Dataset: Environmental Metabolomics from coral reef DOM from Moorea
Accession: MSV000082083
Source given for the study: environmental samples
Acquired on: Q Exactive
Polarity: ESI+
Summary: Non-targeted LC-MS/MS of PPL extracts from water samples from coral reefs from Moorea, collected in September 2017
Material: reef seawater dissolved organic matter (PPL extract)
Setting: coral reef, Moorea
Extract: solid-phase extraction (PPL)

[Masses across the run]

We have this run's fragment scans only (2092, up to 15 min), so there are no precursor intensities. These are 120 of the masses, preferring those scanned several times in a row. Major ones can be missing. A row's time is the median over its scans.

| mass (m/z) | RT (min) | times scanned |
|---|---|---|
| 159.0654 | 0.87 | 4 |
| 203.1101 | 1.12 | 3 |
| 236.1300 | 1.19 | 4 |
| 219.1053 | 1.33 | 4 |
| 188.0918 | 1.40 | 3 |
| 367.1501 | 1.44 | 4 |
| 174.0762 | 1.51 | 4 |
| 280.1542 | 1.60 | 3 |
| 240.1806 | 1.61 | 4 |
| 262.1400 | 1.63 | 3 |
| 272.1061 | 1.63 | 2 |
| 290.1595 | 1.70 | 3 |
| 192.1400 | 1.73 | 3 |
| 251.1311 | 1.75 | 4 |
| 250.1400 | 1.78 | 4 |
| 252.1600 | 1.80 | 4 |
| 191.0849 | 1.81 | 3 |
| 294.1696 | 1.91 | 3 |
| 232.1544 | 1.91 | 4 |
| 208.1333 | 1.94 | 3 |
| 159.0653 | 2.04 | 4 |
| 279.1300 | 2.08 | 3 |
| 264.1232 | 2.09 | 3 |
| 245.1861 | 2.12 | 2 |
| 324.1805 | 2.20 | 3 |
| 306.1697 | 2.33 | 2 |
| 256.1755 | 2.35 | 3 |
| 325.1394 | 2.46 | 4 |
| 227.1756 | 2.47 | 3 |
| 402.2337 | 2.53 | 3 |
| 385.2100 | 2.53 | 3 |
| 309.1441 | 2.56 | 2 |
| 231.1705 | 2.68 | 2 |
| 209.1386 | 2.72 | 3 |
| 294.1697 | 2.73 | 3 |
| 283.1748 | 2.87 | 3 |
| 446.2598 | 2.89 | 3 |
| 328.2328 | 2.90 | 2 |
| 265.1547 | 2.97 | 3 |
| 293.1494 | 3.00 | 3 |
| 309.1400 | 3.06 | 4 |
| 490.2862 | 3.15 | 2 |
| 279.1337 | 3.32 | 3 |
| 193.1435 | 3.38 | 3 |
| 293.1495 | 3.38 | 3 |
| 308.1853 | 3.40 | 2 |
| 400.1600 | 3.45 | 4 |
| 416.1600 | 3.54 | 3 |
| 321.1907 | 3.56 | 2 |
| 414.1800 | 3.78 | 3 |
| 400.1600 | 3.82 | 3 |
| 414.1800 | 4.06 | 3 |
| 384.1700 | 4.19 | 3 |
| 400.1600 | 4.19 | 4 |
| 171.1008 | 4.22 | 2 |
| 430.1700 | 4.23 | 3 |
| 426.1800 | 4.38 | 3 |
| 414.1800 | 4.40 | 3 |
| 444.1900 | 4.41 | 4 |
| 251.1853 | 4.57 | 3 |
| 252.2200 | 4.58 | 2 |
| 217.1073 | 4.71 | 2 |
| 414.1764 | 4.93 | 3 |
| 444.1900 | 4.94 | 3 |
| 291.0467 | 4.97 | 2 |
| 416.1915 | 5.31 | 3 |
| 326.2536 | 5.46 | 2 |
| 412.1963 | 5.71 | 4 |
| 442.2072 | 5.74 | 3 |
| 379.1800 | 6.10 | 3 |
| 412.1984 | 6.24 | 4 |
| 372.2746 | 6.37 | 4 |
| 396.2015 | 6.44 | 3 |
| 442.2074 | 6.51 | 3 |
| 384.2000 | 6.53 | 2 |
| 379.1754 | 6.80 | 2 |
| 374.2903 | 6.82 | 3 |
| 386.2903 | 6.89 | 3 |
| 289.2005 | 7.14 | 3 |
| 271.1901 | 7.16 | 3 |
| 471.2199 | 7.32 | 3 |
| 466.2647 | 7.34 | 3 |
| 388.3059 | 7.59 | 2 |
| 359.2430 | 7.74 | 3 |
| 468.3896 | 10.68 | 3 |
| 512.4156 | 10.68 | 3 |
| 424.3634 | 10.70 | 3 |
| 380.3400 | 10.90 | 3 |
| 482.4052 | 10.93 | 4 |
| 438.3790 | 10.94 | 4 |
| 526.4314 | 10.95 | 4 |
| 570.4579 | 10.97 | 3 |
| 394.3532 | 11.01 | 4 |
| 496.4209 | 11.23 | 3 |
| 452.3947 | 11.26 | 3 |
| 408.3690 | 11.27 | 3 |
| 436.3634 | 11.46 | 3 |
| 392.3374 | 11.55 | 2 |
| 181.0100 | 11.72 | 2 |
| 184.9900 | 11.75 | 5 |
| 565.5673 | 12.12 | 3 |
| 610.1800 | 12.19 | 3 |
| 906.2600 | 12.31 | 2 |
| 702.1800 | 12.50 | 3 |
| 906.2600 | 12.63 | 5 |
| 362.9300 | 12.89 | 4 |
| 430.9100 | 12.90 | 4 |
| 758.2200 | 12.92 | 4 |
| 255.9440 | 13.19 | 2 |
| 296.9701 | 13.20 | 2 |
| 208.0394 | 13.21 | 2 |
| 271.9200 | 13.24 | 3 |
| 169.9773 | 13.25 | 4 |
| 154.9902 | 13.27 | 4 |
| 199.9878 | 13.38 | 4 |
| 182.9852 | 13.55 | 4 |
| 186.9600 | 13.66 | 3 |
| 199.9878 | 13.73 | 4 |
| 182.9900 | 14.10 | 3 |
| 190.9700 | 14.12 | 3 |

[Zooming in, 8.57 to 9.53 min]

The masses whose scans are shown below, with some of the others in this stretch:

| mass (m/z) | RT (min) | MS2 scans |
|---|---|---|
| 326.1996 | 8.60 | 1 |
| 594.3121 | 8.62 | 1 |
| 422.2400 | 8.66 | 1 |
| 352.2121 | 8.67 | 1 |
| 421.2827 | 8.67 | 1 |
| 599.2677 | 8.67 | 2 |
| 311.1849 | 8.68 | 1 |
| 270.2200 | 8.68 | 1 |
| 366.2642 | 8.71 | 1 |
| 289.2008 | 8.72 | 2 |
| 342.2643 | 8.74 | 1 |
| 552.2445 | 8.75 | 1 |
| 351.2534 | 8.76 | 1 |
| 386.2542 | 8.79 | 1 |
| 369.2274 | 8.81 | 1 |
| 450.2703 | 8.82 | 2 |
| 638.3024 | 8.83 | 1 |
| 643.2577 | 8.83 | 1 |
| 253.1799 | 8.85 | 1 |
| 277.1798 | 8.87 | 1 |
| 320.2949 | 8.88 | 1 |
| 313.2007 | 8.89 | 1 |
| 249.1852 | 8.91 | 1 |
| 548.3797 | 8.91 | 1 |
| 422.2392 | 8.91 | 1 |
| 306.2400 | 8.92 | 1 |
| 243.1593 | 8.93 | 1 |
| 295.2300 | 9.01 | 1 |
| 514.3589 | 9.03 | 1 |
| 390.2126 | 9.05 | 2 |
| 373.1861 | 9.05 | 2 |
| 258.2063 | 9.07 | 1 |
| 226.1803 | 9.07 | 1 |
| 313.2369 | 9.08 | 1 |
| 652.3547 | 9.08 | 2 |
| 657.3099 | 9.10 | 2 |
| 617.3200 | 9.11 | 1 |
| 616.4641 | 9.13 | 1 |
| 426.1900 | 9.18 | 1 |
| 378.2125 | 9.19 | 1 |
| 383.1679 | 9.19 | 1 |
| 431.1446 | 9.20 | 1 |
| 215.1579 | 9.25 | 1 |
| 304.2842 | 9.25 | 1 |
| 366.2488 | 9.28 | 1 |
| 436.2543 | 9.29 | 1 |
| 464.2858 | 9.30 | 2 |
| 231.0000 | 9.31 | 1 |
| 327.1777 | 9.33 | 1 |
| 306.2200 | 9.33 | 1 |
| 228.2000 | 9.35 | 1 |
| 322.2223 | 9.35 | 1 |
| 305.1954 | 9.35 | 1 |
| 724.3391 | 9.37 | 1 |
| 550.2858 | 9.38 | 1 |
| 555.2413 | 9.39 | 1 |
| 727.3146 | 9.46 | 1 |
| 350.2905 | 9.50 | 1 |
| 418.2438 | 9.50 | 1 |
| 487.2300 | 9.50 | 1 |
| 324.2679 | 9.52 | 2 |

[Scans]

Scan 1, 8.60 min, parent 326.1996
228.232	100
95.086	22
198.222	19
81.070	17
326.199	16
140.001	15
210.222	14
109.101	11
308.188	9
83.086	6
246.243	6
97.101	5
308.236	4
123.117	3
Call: C14H32NO5S+; most likely C14H31NO5S as [M+H]+. No structure assigned. Confidence 0.98. Class: Organic sulfuric acids and derivatives.
Assigned peaks:
  m/z 326.199 C14H32NO5S+ (precursor)
  m/z 246.243 C14H32NO2+ (SO3 lost)
  m/z 228.232 C14H30NO+ (H2O4S lost)
  m/z 198.222 C13H28N+
  m/z 140.001 C2H6NO4S+
  m/z 109.101 C8H13+
  m/z 97.101 C7H13+
  m/z 95.086 C7H11+
  m/z 83.086 C6H11+
  m/z 81.070 C6H9+

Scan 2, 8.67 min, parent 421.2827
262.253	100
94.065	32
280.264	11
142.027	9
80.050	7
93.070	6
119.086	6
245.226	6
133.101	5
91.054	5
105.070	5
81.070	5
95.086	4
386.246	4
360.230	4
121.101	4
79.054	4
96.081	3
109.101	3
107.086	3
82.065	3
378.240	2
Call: C20H42N2O5P+; most likely C20H41N2O5P as [M+H]+. No structure assigned. Confidence 0.98. Class: Organic phosphoric acids and derivatives.
Chance of each structure for C20H41N2O5P [M+H]+:
  CCCCCCCCCC=CCCC=CC(O)C(N)COP(=O)(O)OCCN (in silico), p=0.16
  not listed, p=0.84
Assigned peaks:
  m/z 280.264 C18H34NO+
  m/z 262.253 C18H32N+
  m/z 245.226 C18H29+
  m/z 142.027 C2H9NO4P+
  m/z 133.101 C10H13+
  m/z 119.086 C9H11+
  m/z 105.070 C8H9+
  m/z 95.086 C7H11+
  m/z 94.065 C6H8N+
  m/z 93.070 C7H9+
  m/z 91.054 C7H7+
  m/z 81.070 C6H9+
  m/z 80.050 C5H6N+

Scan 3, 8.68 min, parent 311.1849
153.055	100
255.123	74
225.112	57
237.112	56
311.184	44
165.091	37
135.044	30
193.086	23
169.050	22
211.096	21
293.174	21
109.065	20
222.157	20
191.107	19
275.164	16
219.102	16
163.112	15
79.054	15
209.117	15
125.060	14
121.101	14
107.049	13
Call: Composition C17H27O5+; not identified further. Confidence 0.99.
Assigned peaks:
  m/z 311.184 C17H27O5+ (precursor)
  m/z 293.174 C17H25O4+ (H2O lost)
  m/z 275.164 C17H23O3+ (2 H2O lost)
  m/z 255.123 C13H19O5+ (C4H8 lost)
  m/z 237.112 C13H17O4+ (C4H10O lost)
  m/z 225.112 C12H17O4+ (C5H10O lost)
  m/z 211.096 C11H15O4+
  m/z 209.117 C12H17O3+
  m/z 193.086 C11H13O3+
  m/z 191.107 C12H15O2+
  m/z 169.050 C8H9O4+
  m/z 165.091 C10H13O2+
  m/z 163.112 C11H15O+
  m/z 153.055 C8H9O3+
  m/z 135.044 C8H7O2+
  m/z 125.060 C7H9O2+
  m/z 121.101 C9H13+
  m/z 109.065 C7H9O+
  m/z 107.049 C7H7O+
  m/z 79.054 C6H7+

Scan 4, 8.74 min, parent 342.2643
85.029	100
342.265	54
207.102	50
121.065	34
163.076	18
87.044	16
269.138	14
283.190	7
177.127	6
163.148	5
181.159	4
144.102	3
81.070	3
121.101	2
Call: acylcarnitine; CAR 12:1; C19H35NO4; [M+H]+. The chain is known only by its carbons and double bonds.
Assigned peaks:
  m/z 342.265 C19H36NO4+ (precursor)
  m/z 283.190 C16H27O4+ (C3H9N lost)
  m/z 181.159 C12H21O+
  m/z 177.127 C12H17O+
  m/z 163.148 C12H19+
  m/z 163.076 C10H11O2+
  m/z 121.065 C8H9O+
  m/z 87.044 C4H7O2+
  m/z 85.029 C4H5O2+

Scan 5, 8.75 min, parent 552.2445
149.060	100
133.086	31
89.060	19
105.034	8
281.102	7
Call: C27H38NO11+; most likely C27H34O11 as [M+NH4]+. No structure assigned. Confidence 0.98.
Assigned peaks:
  m/z 281.102 C14H17O6+
  m/z 149.060 C9H9O2+
  m/z 133.086 C6H13O3+
  m/z 105.034 C7H5O+
  m/z 89.060 C4H9O2+

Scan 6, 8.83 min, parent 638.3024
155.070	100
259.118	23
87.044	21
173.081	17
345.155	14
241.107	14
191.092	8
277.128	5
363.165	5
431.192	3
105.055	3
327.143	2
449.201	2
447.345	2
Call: Likely CC(O)CC(=O)OC(C)CC(=O)OC(C)CC(=O)OC(C)CC(=O)OC(C)CC(=O)OC(C)CC(=O)OC(C)CC(=O)O (C28H44O15, [M+NH4]+). Confidence 0.75. Class: Carboxylic acids and derivatives.
Chance of each structure for C28H44O15 [M+NH4]+:
  CC(O)CC(=O)OC(C)CC(=O)OC(C)CC(=O)OC(C)CC(=O)OC(C)CC(=O)OC(C)CC(=O)OC(C)CC(=O)O, p=0.75
  not listed, p=0.25
Assigned peaks:
  m/z 363.165 C16H27O9+
  m/z 345.155 C16H25O8+
  m/z 277.128 C12H21O7+
  m/z 259.118 C12H19O6+
  m/z 241.107 C12H17O5+
  m/z 191.092 C8H15O5+
  m/z 173.081 C8H13O4+
  m/z 155.070 C8H11O3+
  m/z 87.044 C4H7O2+

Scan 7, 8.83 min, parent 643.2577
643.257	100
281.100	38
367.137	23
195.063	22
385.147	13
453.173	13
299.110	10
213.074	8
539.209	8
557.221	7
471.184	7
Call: Appears at about the same time as scan 6, and the two masses fit one molecule, C28H44O15, as [M+NH4]+ there and [M+Na]+ here. Likely CC(O)CC(=O)OC(C)CC(=O)OC(C)CC(=O)OC(C)CC(=O)OC(C)CC(=O)OC(C)CC(=O)OC(C)CC(=O)O (C28H44O15, [M+Na]+). Confidence 0.80. Class: Carboxylic acids and derivatives.
Chance of each structure for C28H44O15 [M+Na]+:
  CC(O)CC(=O)OC(C)CC(=O)OC(C)CC(=O)OC(C)CC(=O)OC(C)CC(=O)OC(C)CC(=O)OC(C)CC(=O)O, p=0.80
  not listed, p=0.20
Assigned peaks:
  m/z 643.257 C28H44NaO15+ (precursor)
  m/z 557.221 C24H38NaO13+ (C4H6O2 lost)
  m/z 539.209 C24H36NaO12+
  m/z 471.184 C20H32NaO11+
  m/z 453.173 C20H30NaO10+
  m/z 385.147 C16H26NaO9+
  m/z 367.137 C16H24NaO8+
  m/z 299.110 C12H20NaO7+
  m/z 281.100 C12H18NaO6+
  m/z 213.074 C8H14NaO5+
  m/z 195.063 C8H12NaO4+

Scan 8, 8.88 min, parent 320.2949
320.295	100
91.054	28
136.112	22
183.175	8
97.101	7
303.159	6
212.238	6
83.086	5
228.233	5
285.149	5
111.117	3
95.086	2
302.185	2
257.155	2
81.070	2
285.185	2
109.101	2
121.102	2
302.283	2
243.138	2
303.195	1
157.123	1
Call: Tentatively benzyl-(2-hydroxydodecyl)-dimethylazanium, CCCCCCCCCCC(O)C[N+](C)(C)Cc1ccccc1 or a related isomer (C21H38NO, [M]+). Confidence 0.50. Class: Benzene and substituted derivatives.
Assigned peaks:
  m/z 320.295 C21H38NO+ (precursor)
  m/z 228.233 C14H30NO+ (C7H8 lost)
  m/z 212.238 C14H30N+
  m/z 183.175 C12H23O+
  m/z 136.112 C9H14N+
  m/z 121.102 C9H13+
  m/z 111.117 C8H15+
  m/z 109.101 C8H13+
  m/z 97.101 C7H13+
  m/z 95.086 C7H11+
  m/z 91.054 C7H7+
  m/z 83.086 C6H11+
  m/z 81.070 C6H9+

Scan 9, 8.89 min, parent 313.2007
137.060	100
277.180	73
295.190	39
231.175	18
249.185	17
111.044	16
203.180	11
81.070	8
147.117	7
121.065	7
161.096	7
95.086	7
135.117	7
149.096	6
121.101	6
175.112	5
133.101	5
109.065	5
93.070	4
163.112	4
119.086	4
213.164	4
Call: Composition C17H29O5+; not identified further. Confidence 0.99.
Assigned peaks:
  m/z 295.190 C17H27O4+ (H2O lost)
  m/z 277.180 C17H25O3+ (2 H2O lost)
  m/z 249.185 C16H25O2+ (CH2O2 + H2O lost)
  m/z 231.175 C16H23O+
  m/z 213.164 C16H21+
  m/z 203.180 C15H23+
  m/z 163.112 C11H15O+
  m/z 161.096 C11H13O+
  m/z 149.096 C10H13O+
  m/z 147.117 C11H15+
  m/z 137.060 C8H9O2+
  m/z 135.117 C10H15+
  m/z 133.101 C10H13+
  m/z 121.101 C9H13+
  m/z 121.065 C8H9O+
  m/z 119.086 C9H11+
  m/z 111.044 C6H7O2+
  m/z 109.065 C7H9O+
  m/z 95.086 C7H11+
  m/z 93.070 C7H9+
  m/z 81.070 C6H9+

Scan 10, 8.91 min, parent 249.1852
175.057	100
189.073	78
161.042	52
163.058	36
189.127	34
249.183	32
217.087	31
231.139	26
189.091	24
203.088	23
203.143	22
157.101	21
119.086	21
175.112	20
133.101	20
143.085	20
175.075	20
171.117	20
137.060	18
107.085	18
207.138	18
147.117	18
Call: Composition C16H25O2+; not identified further. This scan alone may not settle the call.

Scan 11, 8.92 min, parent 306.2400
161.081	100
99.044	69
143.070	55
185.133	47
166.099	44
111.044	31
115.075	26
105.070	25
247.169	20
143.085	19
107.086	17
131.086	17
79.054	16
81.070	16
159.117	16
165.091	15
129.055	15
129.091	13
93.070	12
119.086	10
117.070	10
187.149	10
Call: Best ion formula, uncertain: C17H33NNaO2+. This ion alone may not settle the call. Confidence 0.54.
Assigned peaks:
  m/z 187.149 C14H19+
  m/z 159.117 C12H15+
  m/z 131.086 C10H11+
  m/z 129.091 C7H13O2+
  m/z 119.086 C9H11+
  m/z 117.070 C9H9+
  m/z 115.075 C6H11O2+
  m/z 111.044 C6H7O2+
  m/z 107.086 C8H11+
  m/z 105.070 C8H9+
  m/z 99.044 C5H7O2+
  m/z 93.070 C7H9+
  m/z 81.070 C6H9+
  m/z 79.054 C6H7+

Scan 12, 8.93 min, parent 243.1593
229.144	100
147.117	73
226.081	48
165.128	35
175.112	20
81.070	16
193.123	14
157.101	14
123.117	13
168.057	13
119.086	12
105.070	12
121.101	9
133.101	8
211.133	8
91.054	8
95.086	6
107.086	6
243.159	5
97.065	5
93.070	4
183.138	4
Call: Tentatively the lipid FA 12:2;O2 methyl ester (C13H22O4, [M+H]+). Confidence 0.54.
Assigned peaks:
  m/z 243.159 C13H23O4+ (precursor)
  m/z 229.144 C12H21O4+ (CH2 lost)
  m/z 211.133 C12H19O3+ (CH4O lost)
  m/z 193.123 C12H17O2+
  m/z 175.112 C12H15O+
  m/z 165.128 C11H17O+ (C2H6O3 lost)
  m/z 157.101 C12H13+
  m/z 147.117 C11H15+
  m/z 133.101 C10H13+
  m/z 123.117 C9H15+
  m/z 121.101 C9H13+
  m/z 119.086 C9H11+
  m/z 107.086 C8H11+
  m/z 105.070 C8H9+
  m/z 97.065 C6H9O+
  m/z 95.086 C7H11+
  m/z 93.070 C7H9+
  m/z 91.054 C7H7+
  m/z 81.070 C6H9+

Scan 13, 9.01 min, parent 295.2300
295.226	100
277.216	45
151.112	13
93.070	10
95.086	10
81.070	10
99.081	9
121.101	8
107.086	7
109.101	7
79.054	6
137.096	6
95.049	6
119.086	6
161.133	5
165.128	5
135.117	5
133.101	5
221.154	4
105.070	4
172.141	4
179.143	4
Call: Fragments with one fitting formula: 95.086 C7H11+, 95.049 C6H7O+, 93.070 C7H9+, 81.070 C6H9+, 79.054 C6H7+.

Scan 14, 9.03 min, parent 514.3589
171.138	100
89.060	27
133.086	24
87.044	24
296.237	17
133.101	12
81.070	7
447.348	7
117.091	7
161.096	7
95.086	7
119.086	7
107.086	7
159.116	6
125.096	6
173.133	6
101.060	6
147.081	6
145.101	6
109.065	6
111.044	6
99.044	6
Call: C24H52NO10+; most likely C24H48O10 as [M+NH4]+. No structure assigned. This scan alone may not settle the call. Confidence 0.87.
Assigned peaks:
  m/z 173.133 C13H17+
  m/z 171.138 C10H19O2+
  m/z 161.096 C11H13O+
  m/z 159.116 C12H15+
  m/z 147.081 C10H11O+
  m/z 145.101 C11H13+
  m/z 133.101 C10H13+
  m/z 133.086 C6H13O3+
  m/z 125.096 C8H13O+
  m/z 119.086 C9H11+
  m/z 117.091 C6H13O2+
  m/z 111.044 C6H7O2+
  m/z 109.065 C7H9O+
  m/z 107.086 C8H11+
  m/z 101.060 C5H9O2+
  m/z 99.044 C5H7O2+
  m/z 95.086 C7H11+
  m/z 89.060 C4H9O2+
  m/z 87.044 C4H7O2+
  m/z 81.070 C6H9+

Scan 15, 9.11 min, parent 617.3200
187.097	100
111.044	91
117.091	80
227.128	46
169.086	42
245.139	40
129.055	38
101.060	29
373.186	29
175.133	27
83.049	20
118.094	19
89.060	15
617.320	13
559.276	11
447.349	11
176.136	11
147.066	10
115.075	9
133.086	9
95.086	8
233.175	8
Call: Fragments with one fitting formula: 169.086 C9H13O3+, 147.066 C6H11O4+, 133.086 C6H13O3+, 129.055 C6H9O3+, 117.091 C6H13O2+, 115.075 C6H11O2+, 111.044 C6H7O2+, 101.060 C5H9O2+, 95.086 C7H11+, 89.060 C4H9O2+, 83.049 C5H7O+. Tentative formulas, best first: C29H50N2O10P+, score 0.37.

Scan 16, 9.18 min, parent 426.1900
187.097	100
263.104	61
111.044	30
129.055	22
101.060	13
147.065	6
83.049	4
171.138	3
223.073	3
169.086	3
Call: C18H33ClNO8+; most likely C18H29ClO8 as [M+NH4]+. No structure assigned. This ion alone may not settle the call. Confidence 0.72.
Assigned peaks:
  m/z 263.104 C12H20ClO4+
  m/z 187.097 C9H15O4+
  m/z 147.065 C6H11O4+
  m/z 129.055 C6H9O3+
  m/z 111.044 C6H7O2+
  m/z 101.060 C5H9O2+

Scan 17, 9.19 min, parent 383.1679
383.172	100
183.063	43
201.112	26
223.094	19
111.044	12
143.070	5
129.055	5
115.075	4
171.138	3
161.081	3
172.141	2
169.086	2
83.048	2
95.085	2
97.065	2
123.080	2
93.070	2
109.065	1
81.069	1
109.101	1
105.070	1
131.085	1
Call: Fragments with one fitting formula: 171.138 C10H19O2+, 161.081 C7H13O4+, 143.070 C7H11O3+, 129.055 C6H9O3+, 115.075 C6H11O2+, 111.044 C6H7O2+. Tentative formulas, best first: C17H28NaO8+, score 0.16.

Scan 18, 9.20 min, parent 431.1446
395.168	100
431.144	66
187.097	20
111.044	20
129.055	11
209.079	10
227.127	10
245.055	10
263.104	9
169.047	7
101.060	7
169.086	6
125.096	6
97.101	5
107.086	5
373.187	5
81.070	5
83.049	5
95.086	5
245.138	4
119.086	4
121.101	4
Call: Comes out with scan 16, and together they fit one molecule, C18H29ClO8, as [M+NH4]+ there and [M+Na]+ here. That would make the ion C18H29ClNaO8+.
Assigned peaks:
  m/z 431.144 C18H29ClNaO8+ (precursor)
  m/z 395.168 C18H28NaO8+ (HCl lost)
  m/z 245.138 C12H21O5+
  m/z 245.055 C9H15ClNaO4+
  m/z 227.127 C12H19O4+
  m/z 209.079 C9H14NaO4+
  m/z 187.097 C9H15O4+
  m/z 169.086 C9H13O3+
  m/z 169.047 C6H10NaO4+
  m/z 129.055 C6H9O3+
  m/z 125.096 C8H13O+
  m/z 121.101 C9H13+
  m/z 119.086 C9H11+
  m/z 111.044 C6H7O2+
  m/z 107.086 C8H11+
  m/z 101.060 C5H9O2+
  m/z 97.101 C7H13+
  m/z 95.086 C7H11+
  m/z 83.049 C5H7O+
  m/z 81.070 C6H9+

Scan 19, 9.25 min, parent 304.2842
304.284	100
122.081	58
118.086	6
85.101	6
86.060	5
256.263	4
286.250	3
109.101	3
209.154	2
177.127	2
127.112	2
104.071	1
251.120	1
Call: C17H38NO3+; most likely C17H37NO3 as [M+H]+. No structure assigned. Confidence 0.80. Class: Organonitrogen compounds.
Chance of each structure for C17H37NO3 [M+H]+:
  N,N-bis(2-hydroxyethyl)tridecan-1-amine oxide, CCCCCCCCCCCCC[N+]([O-])(CCO)CCO, p=0.46
  not listed, p=0.54
Assigned peaks:
  m/z 304.284 C17H38NO3+ (precursor)
  m/z 256.263 C16H34NO+ (CH4O2 lost)
  m/z 122.081 C4H12NO3+
  m/z 118.086 C5H12NO2+
  m/z 109.101 C8H13+
  m/z 86.060 C4H8NO+
  m/z 85.101 C6H13+

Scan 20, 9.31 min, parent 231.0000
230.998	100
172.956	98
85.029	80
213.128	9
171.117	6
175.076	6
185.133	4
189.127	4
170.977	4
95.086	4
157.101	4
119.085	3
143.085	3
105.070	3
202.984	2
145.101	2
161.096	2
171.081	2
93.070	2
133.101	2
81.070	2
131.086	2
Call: C10H9Cl2O2+; most likely C10H8Cl2O2 as [M+H]+. No structure assigned. Confidence 0.78.
Chance of each structure for C10H8Cl2O2 [M+H]+:
  1-(2,4-dichlorophenyl)butane-1,3-dione, CC(=O)CC(=O)c1ccc(Cl)cc1Cl, p=0.06
  1-(2,6-dichlorophenyl)butane-1,3-dione, CC(=O)CC(=O)c1c(Cl)cccc1Cl, p=0.05
  not listed, p=0.89
Assigned peaks:
  m/z 230.998 C10H9Cl2O2+ (precursor)
  m/z 172.956 C7H3Cl2O+ (C3H6O lost)
  m/z 85.029 C4H5O2+

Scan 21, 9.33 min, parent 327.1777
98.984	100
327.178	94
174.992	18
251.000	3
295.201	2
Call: Tentatively 6-oxo-6-[2-(2-pentoxyethoxy)ethoxy]hexanoic acid, CCCCCOCCOCCOC(=O)CCCCC(=O)O or a related isomer (C15H28O6, [M+Na]+). This ion alone may not settle the call. Confidence 0.52.

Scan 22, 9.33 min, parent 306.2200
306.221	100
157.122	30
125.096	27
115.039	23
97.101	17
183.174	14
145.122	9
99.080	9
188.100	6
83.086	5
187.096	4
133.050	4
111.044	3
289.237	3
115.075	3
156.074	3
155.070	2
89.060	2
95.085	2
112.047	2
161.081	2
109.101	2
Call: Fragments with one fitting formula: 157.122 C9H17O2+, 145.122 C8H17O2+, 115.075 C6H11O2+, 109.101 C8H13+, 99.080 C6H11O+, 97.101 C7H13+, 95.085 C7H11+, 89.060 C4H9O2+, 83.086 C6H11+.

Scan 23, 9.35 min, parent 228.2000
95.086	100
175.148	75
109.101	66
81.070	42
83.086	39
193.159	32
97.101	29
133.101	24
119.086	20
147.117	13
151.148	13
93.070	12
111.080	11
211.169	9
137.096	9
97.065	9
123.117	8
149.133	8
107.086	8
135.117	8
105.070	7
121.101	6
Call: No confident match or formula.

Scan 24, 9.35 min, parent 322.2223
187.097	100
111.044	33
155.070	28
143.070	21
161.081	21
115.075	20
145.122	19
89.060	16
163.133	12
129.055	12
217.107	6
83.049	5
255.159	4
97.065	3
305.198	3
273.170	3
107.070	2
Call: Comes out with scan 21, and the two masses fit one molecule, C15H28O6, as [M+Na]+ there and [M+NH4]+ here. That would make the ion C15H32NO6+.
Assigned peaks:
  m/z 163.133 C8H19O3+
  m/z 161.081 C7H13O4+
  m/z 155.070 C8H11O3+
  m/z 145.122 C8H17O2+
  m/z 143.070 C7H11O3+
  m/z 129.055 C6H9O3+
  m/z 115.075 C6H11O2+
  m/z 111.044 C6H7O2+
  m/z 89.060 C4H9O2+
  m/z 83.049 C5H7O+

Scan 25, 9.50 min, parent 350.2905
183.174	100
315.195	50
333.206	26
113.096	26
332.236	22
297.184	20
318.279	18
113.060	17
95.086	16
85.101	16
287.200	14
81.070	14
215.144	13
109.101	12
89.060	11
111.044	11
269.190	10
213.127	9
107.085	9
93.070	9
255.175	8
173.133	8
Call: Fragments with one fitting formula: 113.096 C7H13O+, 113.060 C6H9O2+, 111.044 C6H7O2+, 109.101 C8H13+, 107.085 C8H11+, 95.086 C7H11+, 93.070 C7H9+, 89.060 C4H9O2+, 85.101 C6H13+, 81.070 C6H9+.

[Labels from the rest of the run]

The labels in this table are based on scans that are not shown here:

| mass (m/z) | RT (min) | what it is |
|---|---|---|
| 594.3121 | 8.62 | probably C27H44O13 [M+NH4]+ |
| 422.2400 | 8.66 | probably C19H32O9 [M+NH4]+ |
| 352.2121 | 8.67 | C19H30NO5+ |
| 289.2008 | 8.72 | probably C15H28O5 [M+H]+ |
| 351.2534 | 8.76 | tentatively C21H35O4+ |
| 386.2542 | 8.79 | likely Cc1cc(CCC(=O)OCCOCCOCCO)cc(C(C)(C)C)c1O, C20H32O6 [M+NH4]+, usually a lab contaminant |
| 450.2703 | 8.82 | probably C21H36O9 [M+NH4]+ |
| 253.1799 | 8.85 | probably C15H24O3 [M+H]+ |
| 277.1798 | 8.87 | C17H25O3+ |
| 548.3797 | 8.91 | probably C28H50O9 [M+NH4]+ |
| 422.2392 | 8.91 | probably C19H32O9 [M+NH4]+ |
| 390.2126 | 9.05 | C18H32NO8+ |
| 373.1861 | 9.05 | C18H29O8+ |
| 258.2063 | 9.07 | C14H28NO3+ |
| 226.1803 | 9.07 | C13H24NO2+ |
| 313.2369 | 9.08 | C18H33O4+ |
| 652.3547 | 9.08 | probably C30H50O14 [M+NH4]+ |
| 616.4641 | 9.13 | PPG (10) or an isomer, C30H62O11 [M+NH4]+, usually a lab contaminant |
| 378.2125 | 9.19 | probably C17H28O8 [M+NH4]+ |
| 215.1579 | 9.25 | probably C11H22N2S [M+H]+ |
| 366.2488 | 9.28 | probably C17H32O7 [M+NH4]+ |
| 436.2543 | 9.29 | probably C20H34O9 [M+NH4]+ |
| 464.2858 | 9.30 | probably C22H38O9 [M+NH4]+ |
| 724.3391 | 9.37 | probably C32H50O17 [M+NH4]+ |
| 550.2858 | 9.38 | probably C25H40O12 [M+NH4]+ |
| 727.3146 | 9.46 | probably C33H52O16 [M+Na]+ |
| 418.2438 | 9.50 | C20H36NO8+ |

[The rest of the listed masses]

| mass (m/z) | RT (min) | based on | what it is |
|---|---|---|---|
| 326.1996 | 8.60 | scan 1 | probably C14H31NO5S [M+H]+ |
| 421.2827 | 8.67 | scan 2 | probably C20H41N2O5P [M+H]+ |
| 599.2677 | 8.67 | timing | probably [M+Na]+ of the molecule that gives 594.3121 (C27H44O13) |
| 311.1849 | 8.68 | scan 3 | C17H27O5+ |
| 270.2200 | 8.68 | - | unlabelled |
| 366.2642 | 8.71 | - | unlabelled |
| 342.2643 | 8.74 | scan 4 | CAR 12:1, C19H35NO4 [M+H]+ |
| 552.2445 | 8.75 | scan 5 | probably C27H34O11 [M+NH4]+ |
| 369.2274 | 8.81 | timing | probably [M+H]+ of the molecule that gives 386.2542 (likely Cc1cc(CCC(=O)OCCOCCOCCO)cc(C(C)(C)C)c1O), usually a lab contaminant |
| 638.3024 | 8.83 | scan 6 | likely CC(O)CC(=O)OC(C)CC(=O)OC(C)CC(=O)OC(C)CC(=O)OC(C)CC(=O)OC(C)CC(=O)OC(C)CC(=O)O, C28H44O15 [M+NH4]+, usually a lab contaminant |
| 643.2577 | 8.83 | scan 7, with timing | probably [M+Na]+ of the molecule that gives 638.3024 (C28H44O15), usually a lab contaminant |
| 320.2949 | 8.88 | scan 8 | tentatively benzyl-(2-hydroxydodecyl)-dimethylazanium or an isomer, C21H38NO [M]+, usually a lab contaminant |
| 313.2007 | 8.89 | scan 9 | C17H29O5+ |
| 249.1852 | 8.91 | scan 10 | probably C16H25O2+ |
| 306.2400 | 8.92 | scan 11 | tentatively C17H33NNaO2+ |
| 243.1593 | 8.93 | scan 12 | tentatively FA 12:2;O2 methyl ester, C13H22O4 [M+H]+ |
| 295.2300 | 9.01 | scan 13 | unlabelled |
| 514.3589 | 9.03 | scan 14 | probably C24H48O10 [M+NH4]+ |
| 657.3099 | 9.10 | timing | probably [M+Na]+ of the molecule that gives 652.3547 (C30H50O14) |
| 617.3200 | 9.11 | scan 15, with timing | probably [M+H-H2O]+ of the molecule that gives 652.3547 (C30H50O14) |
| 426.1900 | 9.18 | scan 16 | probably C18H29ClO8 [M+NH4]+ |
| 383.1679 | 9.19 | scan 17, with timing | probably [M+Na]+ of the molecule that gives 378.2125 (C17H28O8) |
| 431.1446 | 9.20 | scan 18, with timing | probably [M+Na]+ of the molecule that gives 426.1900 (C18H29ClO8) |
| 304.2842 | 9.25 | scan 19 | probably C17H37NO3 [M+H]+ |
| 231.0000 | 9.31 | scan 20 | probably C10H8Cl2O2 [M+H]+ |
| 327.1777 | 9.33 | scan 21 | tentatively 6-oxo-6-[2-(2-pentoxyethoxy)ethoxy]hexanoic acid or an isomer, C15H28O6 [M+Na]+, usually a lab contaminant |
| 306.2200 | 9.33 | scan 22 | unlabelled |
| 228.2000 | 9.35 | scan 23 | unlabelled |
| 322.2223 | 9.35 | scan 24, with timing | probably [M+NH4]+ of the molecule that gives 327.1777 (C15H28O6), usually a lab contaminant |
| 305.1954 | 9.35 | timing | probably [M+H]+ of the molecule that gives 327.1777 (C15H28O6), usually a lab contaminant |
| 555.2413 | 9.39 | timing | probably [M+Na]+ of the molecule that gives 550.2858 (C25H40O12) |
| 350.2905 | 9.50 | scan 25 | unlabelled |
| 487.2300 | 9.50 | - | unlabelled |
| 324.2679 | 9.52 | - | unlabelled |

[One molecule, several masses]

- At 8.62 min, 2 masses probably come from one molecule, C27H44O13: 594.3121 [M+NH4]+ and 599.2677 [M+Na]+.
- At 8.79 min, 2 masses probably come from one molecule, likely Cc1cc(CCC(=O)OCCOCCOCCO)cc(C(C)(C)C)c1O (C20H32O6), usually a lab contaminant: 386.2542 [M+NH4]+ and 369.2274 [M+H]+.
- At 8.83 min, 2 masses probably come from one molecule, likely CC(O)CC(=O)OC(C)CC(=O)OC(C)CC(=O)OC(C)CC(=O)OC(C)CC(=O)OC(C)CC(=O)OC(C)CC(=O)O (C28H44O15), usually a lab contaminant: 638.3024 [M+NH4]+ and 643.2577 [M+Na]+.
- At 9.08 min, 3 masses probably come from one molecule, C30H50O14: 652.3547 [M+NH4]+, 657.3099 [M+Na]+ and 617.3200 [M+H-H2O]+.
- At 9.18 min, 2 masses probably come from one molecule, C18H29ClO8: 426.1900 [M+NH4]+ and 431.1446 [M+Na]+.
- At 9.19 min, 2 masses probably come from one molecule, C17H28O8: 378.2125 [M+NH4]+ and 383.1679 [M+Na]+.
- At 9.33 min, 3 masses probably come from one molecule, tentatively 6-oxo-6-[2-(2-pentoxyethoxy)ethoxy]hexanoic acid or an isomer (C15H28O6), usually a lab contaminant: 327.1777 [M+Na]+, 305.1954 [M+H]+ and 322.2223 [M+NH4]+.
- At 9.38 min, 2 masses probably come from one molecule, C25H40O12: 550.2858 [M+NH4]+ and 555.2413 [M+Na]+.